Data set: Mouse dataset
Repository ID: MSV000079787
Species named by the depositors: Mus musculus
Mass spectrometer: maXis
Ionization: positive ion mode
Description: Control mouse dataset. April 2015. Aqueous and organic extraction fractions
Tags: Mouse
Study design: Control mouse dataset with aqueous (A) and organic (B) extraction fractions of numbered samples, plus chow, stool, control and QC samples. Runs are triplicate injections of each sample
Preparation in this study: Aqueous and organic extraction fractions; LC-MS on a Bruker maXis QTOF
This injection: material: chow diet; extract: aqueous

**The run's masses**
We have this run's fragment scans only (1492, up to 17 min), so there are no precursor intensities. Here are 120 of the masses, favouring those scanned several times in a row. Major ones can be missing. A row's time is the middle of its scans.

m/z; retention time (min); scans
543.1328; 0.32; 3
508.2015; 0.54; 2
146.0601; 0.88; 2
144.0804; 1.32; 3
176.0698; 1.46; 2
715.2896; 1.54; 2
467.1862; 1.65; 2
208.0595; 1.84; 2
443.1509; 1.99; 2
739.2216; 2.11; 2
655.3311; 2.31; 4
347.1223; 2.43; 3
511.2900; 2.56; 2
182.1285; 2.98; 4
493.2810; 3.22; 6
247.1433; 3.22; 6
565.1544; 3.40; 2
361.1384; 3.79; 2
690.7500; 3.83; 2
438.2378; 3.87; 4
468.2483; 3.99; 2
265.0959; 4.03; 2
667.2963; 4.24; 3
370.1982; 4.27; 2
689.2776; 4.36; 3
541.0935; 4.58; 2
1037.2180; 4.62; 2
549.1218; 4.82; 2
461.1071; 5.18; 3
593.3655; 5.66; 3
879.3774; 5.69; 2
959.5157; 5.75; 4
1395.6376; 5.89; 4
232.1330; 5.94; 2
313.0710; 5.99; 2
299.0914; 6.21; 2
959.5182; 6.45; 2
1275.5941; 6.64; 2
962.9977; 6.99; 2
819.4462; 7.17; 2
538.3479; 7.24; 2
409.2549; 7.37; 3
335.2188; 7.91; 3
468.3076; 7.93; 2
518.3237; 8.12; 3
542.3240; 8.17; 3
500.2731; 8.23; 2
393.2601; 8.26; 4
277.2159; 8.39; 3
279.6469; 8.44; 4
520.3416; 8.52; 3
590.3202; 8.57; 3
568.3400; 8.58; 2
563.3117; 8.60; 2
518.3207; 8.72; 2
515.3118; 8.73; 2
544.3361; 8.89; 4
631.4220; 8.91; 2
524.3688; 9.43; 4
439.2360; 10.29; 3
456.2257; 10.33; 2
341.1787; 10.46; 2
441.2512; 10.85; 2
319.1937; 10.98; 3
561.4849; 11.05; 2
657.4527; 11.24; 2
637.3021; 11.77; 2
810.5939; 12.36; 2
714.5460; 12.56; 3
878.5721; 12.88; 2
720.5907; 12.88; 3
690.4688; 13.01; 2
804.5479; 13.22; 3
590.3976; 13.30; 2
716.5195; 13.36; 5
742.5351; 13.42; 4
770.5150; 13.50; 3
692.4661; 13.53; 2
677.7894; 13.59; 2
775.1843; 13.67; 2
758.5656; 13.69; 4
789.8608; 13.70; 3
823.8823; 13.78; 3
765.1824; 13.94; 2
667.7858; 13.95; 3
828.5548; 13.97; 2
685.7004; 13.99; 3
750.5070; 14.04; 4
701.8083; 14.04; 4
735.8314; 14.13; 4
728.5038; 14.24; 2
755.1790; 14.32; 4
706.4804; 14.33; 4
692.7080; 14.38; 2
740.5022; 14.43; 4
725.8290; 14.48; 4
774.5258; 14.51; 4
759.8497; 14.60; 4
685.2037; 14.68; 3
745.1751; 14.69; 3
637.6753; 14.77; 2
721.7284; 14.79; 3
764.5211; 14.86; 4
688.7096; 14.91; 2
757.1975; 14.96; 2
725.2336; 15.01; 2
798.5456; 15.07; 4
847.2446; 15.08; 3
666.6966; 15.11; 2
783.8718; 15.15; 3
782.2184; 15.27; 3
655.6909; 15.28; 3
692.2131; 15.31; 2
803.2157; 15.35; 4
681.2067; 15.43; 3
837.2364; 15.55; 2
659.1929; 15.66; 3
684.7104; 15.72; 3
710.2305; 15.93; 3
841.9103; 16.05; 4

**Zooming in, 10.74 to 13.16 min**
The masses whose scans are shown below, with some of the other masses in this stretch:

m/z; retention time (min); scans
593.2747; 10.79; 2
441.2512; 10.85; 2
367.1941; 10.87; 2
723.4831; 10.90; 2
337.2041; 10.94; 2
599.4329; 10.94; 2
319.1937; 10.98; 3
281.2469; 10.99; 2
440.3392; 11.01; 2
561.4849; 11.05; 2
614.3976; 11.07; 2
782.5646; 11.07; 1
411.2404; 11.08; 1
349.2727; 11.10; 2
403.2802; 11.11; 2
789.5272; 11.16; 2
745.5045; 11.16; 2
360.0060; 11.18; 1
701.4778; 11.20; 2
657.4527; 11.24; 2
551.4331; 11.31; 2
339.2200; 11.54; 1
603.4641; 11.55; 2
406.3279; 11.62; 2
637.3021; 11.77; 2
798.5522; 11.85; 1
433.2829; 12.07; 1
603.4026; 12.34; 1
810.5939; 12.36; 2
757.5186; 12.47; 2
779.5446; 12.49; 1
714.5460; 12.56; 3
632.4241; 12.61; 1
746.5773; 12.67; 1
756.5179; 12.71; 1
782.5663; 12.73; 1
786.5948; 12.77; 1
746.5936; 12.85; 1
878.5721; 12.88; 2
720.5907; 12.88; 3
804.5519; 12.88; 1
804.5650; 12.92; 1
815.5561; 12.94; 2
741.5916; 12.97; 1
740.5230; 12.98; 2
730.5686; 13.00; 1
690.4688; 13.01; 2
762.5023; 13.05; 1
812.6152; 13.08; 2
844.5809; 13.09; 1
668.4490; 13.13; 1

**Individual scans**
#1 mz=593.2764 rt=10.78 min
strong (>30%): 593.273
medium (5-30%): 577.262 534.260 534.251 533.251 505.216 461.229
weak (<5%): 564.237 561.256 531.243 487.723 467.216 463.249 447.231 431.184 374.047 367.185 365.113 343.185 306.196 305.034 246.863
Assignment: Best ion formula, uncertain: C35H37N4O5+. This scan alone may not settle the call.

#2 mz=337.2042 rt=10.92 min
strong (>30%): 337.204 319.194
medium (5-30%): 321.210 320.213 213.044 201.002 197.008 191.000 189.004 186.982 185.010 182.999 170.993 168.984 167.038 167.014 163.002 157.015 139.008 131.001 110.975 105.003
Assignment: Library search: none. Tentative formulas, best first: C19H30ClN2O+, score 0.08. Mass differences fit H2O to 319.194.

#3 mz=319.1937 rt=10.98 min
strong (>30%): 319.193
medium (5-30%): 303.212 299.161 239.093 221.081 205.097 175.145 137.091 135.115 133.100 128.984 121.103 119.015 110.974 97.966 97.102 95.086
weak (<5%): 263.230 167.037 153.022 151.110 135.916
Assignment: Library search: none. No formula scored well. Low-mass fragments fit 97.102 C7H13+, 95.086 C7H11+.

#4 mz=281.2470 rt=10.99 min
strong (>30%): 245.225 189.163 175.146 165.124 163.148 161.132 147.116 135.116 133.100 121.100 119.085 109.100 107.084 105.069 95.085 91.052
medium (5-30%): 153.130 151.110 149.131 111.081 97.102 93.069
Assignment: Likely formula C18H32O2 ([M+H]+, ion C18H33O2+). Estimated probability 0.81.
Annotated peaks:
  245.225: C18H29+ (loss of 2 H2O)
  163.148: C12H19+
  149.131: C11H17+
  147.116: C11H15+
  135.116: C10H15+
  133.100: C10H13+
  121.100: C9H13+
  119.085: C9H11+
  111.081: C7H11O+
  109.100: C8H13+
  107.084: C8H11+
  105.069: C8H9+
  97.102: C7H13+
  95.085: C7H11+
  93.069: C7H9+

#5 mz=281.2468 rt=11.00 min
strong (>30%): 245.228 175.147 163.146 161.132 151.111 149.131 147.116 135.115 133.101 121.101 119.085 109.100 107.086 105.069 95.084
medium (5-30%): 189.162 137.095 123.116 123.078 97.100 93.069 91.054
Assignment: Tentative: FA 18:2 (C18H32O2, [M+H]+). Double-bond position and branching are not determined. Compound class: fatty acid.
Annotated peaks:
  163.146: C12H19+
  151.111: C10H15O+
  149.131: C11H17+
  147.116: C11H15+
  137.095: C9H13O+
  135.115: C10H15+
  133.101: C10H13+
  123.116: C9H15+
  121.101: C9H13+
  119.085: C9H11+
  109.100: C8H13+
  107.086: C8H11+
  105.069: C8H9+
  97.100: C7H13+
  95.084: C7H11+
  93.069: C7H9+
  91.054: C7H7+

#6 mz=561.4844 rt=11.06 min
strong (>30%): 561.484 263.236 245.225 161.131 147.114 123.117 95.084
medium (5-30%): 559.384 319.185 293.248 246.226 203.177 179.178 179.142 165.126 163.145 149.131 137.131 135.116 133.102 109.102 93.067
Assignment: Appears at about the same time as scan 5, and together they fit one molecule, C18H32O2, as [M+H]+ there and [2M+H]+ here. That would make the ion C36H65O4+.
Annotated peaks:
  561.484: C36H65O4+ (precursor)
  293.248: C19H33O2+
  263.236: C18H31O+
  245.225: C18H29+
  203.177: C15H23+
  179.178: C13H23+
  179.142: C12H19O+
  165.126: C11H17O+
  137.131: C10H17+
  135.116: C10H15+
  133.102: C10H13+
  123.117: C9H15+
  95.084: C7H11+

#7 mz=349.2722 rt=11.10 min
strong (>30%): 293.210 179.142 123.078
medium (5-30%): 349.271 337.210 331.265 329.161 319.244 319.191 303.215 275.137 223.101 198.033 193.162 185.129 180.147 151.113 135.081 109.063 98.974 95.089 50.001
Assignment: Composition C22H37O3+; not identified further. Estimated probability 0.91.
Ranked candidates for C22H36O3 [M+H]+:
  CCCC=Cc1oc(CCCCCCCCCCC(=O)O)c(C)c1C: 0.32
  12,15-Epoxy-13,14-dimethyleicosa-10,12,14-trienoic acid, CCCCCc1oc(C=CCCCCCCCCC(=O)O)c(C)c1C: 0.23
  none of these: 0.45
Annotated peaks:
  349.271: C22H37O3+ (precursor)
  293.210: C18H29O3+ (loss of C4H8)
  179.142: C12H19O+
  135.081: C9H11O+

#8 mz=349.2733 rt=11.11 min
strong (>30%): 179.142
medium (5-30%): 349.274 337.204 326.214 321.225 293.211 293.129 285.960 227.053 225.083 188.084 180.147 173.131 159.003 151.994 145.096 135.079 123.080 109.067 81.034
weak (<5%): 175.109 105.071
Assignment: Likely formula C22H36O3 ([M+H]+, ion C22H37O3+). Estimated probability 0.79.
Ranked candidates for C22H36O3 [M+H]+:
  CCCC=Cc1oc(CCCCCCCCCCC(=O)O)c(C)c1C: 0.22
  12,15-Epoxy-13,14-dimethyleicosa-10,12,14-trienoic acid, CCCCCc1oc(C=CCCCCCCCCC(=O)O)c(C)c1C: 0.13
  none of these: 0.65
Annotated peaks:
  349.274: C22H37O3+ (precursor)
  293.211: C18H29O3+ (loss of C4H8)
  179.142: C12H19O+
  173.131: C13H17+
  123.080: C8H11O+
  105.071: C8H9+
  81.034: C5H5O+

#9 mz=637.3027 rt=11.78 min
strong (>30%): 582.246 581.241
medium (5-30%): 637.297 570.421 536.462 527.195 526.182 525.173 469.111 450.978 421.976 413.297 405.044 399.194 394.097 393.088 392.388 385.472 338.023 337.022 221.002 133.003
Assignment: Best ion formula, uncertain: C23H46N6NaO13+. This scan alone may not settle the call. Estimated probability 0.78.
Ranked candidates for C23H46N6O13 [M+Na]+:
  Neomycin, NCC1OC(OC2C(CO)OC(OC3C(O)C(N)CC(N)C3OC3OC(CN)C(O)C(O)C3N)C2O)C(N)C(O)C1O: 0.19
  none of these: 0.81
Annotated peaks:
  637.297: C23H46N6NaO13+ (precursor)
  581.241: C19H38N6NaO13+ (loss of C4H8)
  525.173: C15H30N6NaO13+
  469.111: C11H22N6NaO13+
  393.088: C10H18N4NaO11+

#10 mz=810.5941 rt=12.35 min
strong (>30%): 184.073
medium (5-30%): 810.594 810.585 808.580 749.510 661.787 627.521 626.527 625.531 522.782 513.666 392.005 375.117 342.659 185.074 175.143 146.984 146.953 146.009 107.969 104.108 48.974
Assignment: Likely the lipid PC 38:4 (C46H84NO8P, [M+H]+). Estimated probability 0.74.
Annotated peaks:
  810.594: C46H85NO8P+ (precursor)
  184.073: C5H15NO4P+
  146.984: C4H4O4P+
  146.009: C4H4NO5+

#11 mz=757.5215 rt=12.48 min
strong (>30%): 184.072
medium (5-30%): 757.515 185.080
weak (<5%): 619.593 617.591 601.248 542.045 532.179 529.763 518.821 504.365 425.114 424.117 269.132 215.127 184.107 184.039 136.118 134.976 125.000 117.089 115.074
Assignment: A weak lead: SM 39:9;O2, C44H73N2O6P, [M+H]+. Estimated probability 0.55.
Annotated peaks:
  184.072: C5H15NO4P+
  125.000: C2H6O4P+

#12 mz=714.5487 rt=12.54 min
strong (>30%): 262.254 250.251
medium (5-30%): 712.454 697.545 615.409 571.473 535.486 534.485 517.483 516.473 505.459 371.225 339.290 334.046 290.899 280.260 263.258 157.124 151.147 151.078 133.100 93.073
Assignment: Composition C40H76NO9+; not identified further.

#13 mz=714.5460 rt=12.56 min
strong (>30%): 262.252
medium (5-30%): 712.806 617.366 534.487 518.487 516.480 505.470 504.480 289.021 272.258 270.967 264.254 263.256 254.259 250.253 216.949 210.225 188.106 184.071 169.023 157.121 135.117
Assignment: A weak lead: HexCer 34:2;O3, C40H75NO9, [M+H]+. Estimated probability 0.58.
Annotated peaks:
  534.487: C34H64NO3+
  518.487: C34H64NO2+
  272.258: C16H34NO2+
  262.252: C18H32N+
  250.253: C17H32N+
  188.106: C12H14NO+
  157.121: C9H17O2+
  135.117: C10H15+

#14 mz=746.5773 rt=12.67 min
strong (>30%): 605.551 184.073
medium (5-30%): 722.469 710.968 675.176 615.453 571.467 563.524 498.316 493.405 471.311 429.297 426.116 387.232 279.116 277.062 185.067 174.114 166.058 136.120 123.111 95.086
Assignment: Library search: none. No formula scored well. Low-mass fragments fit 95.086 C7H11+.

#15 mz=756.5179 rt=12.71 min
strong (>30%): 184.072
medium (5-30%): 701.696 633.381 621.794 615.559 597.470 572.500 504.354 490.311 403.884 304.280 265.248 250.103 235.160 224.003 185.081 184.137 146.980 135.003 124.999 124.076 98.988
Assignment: A weak lead: PS 35:2, C41H76NO10P, [M+H-H2O]+. Estimated probability 0.64.
Annotated peaks:
  615.559: C40H73NO3+•
  572.500: C37H66NO3+
  185.081: C9H13O4+
  184.072: C5H15NO4P+
  146.980: C3HNO6+•
  124.999: C2H6O4P+
  124.076: C7H10NO+

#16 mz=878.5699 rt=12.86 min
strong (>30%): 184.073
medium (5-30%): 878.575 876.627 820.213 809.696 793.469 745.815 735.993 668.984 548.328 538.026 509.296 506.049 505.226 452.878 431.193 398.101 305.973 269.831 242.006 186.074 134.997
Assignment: Level 3: PC 44:12 | C52H80NO8P | [M+H]+. Only the total of carbons and double bonds is known.
Annotated peaks:
  878.575: C52H81NO8P+ (precursor)
  793.469: C46H68NO8P+•
  548.328: C34H47NO3P+
  242.006: C5H9NO8P+
  184.073: C5H15NO4P+

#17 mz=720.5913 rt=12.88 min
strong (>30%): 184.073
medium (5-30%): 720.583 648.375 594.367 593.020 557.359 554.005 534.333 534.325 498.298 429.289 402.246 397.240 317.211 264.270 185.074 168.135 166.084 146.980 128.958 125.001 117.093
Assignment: Likely the lipid PC O-32:0 (C40H82NO7P, [M+H]+). Estimated probability 0.74.
Annotated peaks:
  720.583: C40H83NO7P+ (precursor)
  317.211: C20H29O3+
  184.073: C5H15NO4P+

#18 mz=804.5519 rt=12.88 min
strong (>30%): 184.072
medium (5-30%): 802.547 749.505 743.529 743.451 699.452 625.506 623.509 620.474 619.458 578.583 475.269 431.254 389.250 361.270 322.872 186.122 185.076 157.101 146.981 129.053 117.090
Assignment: Likely formula C46H78NO8P ([M+H]+, ion C46H79NO8P+). Estimated probability 0.74. Class: Glycerophospholipids.
Annotated peaks:
  749.505: C43H74O8P+ (loss of C3H5N)
  361.270: C23H37O3+
  184.072: C5H15NO4P+
  157.101: C12H13+
  129.053: C6H9O3+
  117.090: C6H13O2+

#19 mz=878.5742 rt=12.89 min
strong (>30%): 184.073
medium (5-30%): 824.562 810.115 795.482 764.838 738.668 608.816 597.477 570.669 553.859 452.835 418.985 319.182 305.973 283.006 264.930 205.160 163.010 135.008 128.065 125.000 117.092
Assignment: Likely formula C52H80NO8P ([M+H]+, ion C52H81NO8P+). This scan alone may not settle the call. Estimated probability 0.70.
Annotated peaks:
  824.562: C49H79NO7P+ (loss of C3H2O)
  184.073: C5H15NO4P+
  125.000: C2H6O4P+

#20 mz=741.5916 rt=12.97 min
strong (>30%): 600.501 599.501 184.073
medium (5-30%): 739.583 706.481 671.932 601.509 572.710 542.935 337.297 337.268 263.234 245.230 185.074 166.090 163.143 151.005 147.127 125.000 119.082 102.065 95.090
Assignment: The ion is best explained as C42H82N2O6P+.
Annotated peaks:
  184.073: C5H15NO4P+
  163.143: C7H19N2O2+
  125.000: C2H6O4P+
  119.082: C4H11N2O2+

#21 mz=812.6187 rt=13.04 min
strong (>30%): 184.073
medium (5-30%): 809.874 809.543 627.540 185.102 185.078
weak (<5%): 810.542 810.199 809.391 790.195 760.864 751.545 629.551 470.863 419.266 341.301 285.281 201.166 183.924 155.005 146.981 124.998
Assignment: Likely formula C46H86NO8P ([M+H]+, ion C46H87NO8P+). Estimated probability 0.94. Class: Glycerophospholipids.
Annotated peaks:
  184.073: C5H15NO4P+

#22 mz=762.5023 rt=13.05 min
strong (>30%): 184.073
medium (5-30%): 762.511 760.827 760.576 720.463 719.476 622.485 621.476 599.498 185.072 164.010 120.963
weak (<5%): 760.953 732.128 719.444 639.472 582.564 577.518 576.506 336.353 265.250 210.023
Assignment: Composition C41H74NNaO8P+; not identified further. Estimated probability 0.93. Class: Glycerophospholipids. This ion alone may not settle the call.
Annotated peaks:
  622.485: C40H64NO4+

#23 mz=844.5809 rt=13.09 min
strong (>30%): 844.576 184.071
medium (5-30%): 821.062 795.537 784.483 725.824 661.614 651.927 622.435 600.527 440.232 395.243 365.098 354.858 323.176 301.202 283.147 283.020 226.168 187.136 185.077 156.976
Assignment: Best ion formula, uncertain: C47H84NNaO8P+. This ion alone may not settle the call.

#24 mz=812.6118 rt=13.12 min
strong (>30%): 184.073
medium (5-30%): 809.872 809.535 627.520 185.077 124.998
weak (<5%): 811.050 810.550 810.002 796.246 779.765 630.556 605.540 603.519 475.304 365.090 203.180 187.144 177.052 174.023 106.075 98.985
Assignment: Level 3: PC 38:3 | C46H86NO8P | [M+H]+. Only the total of carbons and double bonds is known.
Annotated peaks:
  184.073: C5H15NO4P+
  124.998: C2H6O4P+

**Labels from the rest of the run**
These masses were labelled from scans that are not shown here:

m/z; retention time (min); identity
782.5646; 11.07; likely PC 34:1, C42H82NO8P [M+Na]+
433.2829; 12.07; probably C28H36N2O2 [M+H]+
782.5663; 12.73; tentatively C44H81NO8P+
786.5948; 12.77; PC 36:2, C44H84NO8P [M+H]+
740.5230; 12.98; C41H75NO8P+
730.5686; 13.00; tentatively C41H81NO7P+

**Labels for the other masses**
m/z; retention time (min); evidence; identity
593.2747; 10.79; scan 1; tentatively C35H37N4O5+
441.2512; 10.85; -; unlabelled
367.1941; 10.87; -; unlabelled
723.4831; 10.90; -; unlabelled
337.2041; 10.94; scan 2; unlabelled
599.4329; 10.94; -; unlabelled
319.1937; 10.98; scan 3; unlabelled
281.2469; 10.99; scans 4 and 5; tentatively FA 18:2 or an isomer, C18H32O2 [M+H]+
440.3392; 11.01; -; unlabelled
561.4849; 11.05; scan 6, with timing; probably [2M+H]+ of the molecule that gives 281.2469 (tentatively FA 18:2 or an isomer)
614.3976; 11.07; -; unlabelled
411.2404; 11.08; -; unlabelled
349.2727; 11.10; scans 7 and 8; probably C22H36O3 [M+H]+
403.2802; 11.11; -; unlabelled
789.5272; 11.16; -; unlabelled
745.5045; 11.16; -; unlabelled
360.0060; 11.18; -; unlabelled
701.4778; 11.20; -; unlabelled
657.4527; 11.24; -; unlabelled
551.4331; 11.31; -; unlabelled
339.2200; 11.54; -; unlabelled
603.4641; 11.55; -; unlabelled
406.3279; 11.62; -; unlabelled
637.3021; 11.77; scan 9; tentatively C23H46N6NaO13+
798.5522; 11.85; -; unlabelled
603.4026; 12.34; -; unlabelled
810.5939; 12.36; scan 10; likely PC 38:4, C46H84NO8P [M+H]+
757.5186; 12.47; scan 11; tentatively SM 39:9;O2, C44H73N2O6P [M+H]+
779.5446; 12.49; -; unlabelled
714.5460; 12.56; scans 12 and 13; tentatively HexCer 34:2;O3, C40H75NO9 [M+H]+
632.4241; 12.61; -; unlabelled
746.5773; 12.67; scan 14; unlabelled
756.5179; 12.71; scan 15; tentatively PS 35:2, C41H76NO10P [M+H-H2O]+
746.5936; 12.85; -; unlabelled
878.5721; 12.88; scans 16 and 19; PC 44:12, C52H80NO8P [M+H]+
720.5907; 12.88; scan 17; likely PC O-32:0, C40H82NO7P [M+H]+
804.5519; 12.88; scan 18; probably C46H78NO8P [M+H]+
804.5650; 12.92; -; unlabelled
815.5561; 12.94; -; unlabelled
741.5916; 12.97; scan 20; C42H82N2O6P+
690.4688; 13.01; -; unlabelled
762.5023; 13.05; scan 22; probably C41H74NNaO8P+
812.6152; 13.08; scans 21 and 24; PC 38:3, C46H86NO8P [M+H]+
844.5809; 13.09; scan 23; tentatively C47H84NNaO8P+
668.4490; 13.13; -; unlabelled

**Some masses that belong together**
- At 10.99 min, 2 masses probably come from one molecule, tentatively FA 18:2 or an isomer (C18H32O2): 281.2469 [M+H]+ and 561.4849 [2M+H]+.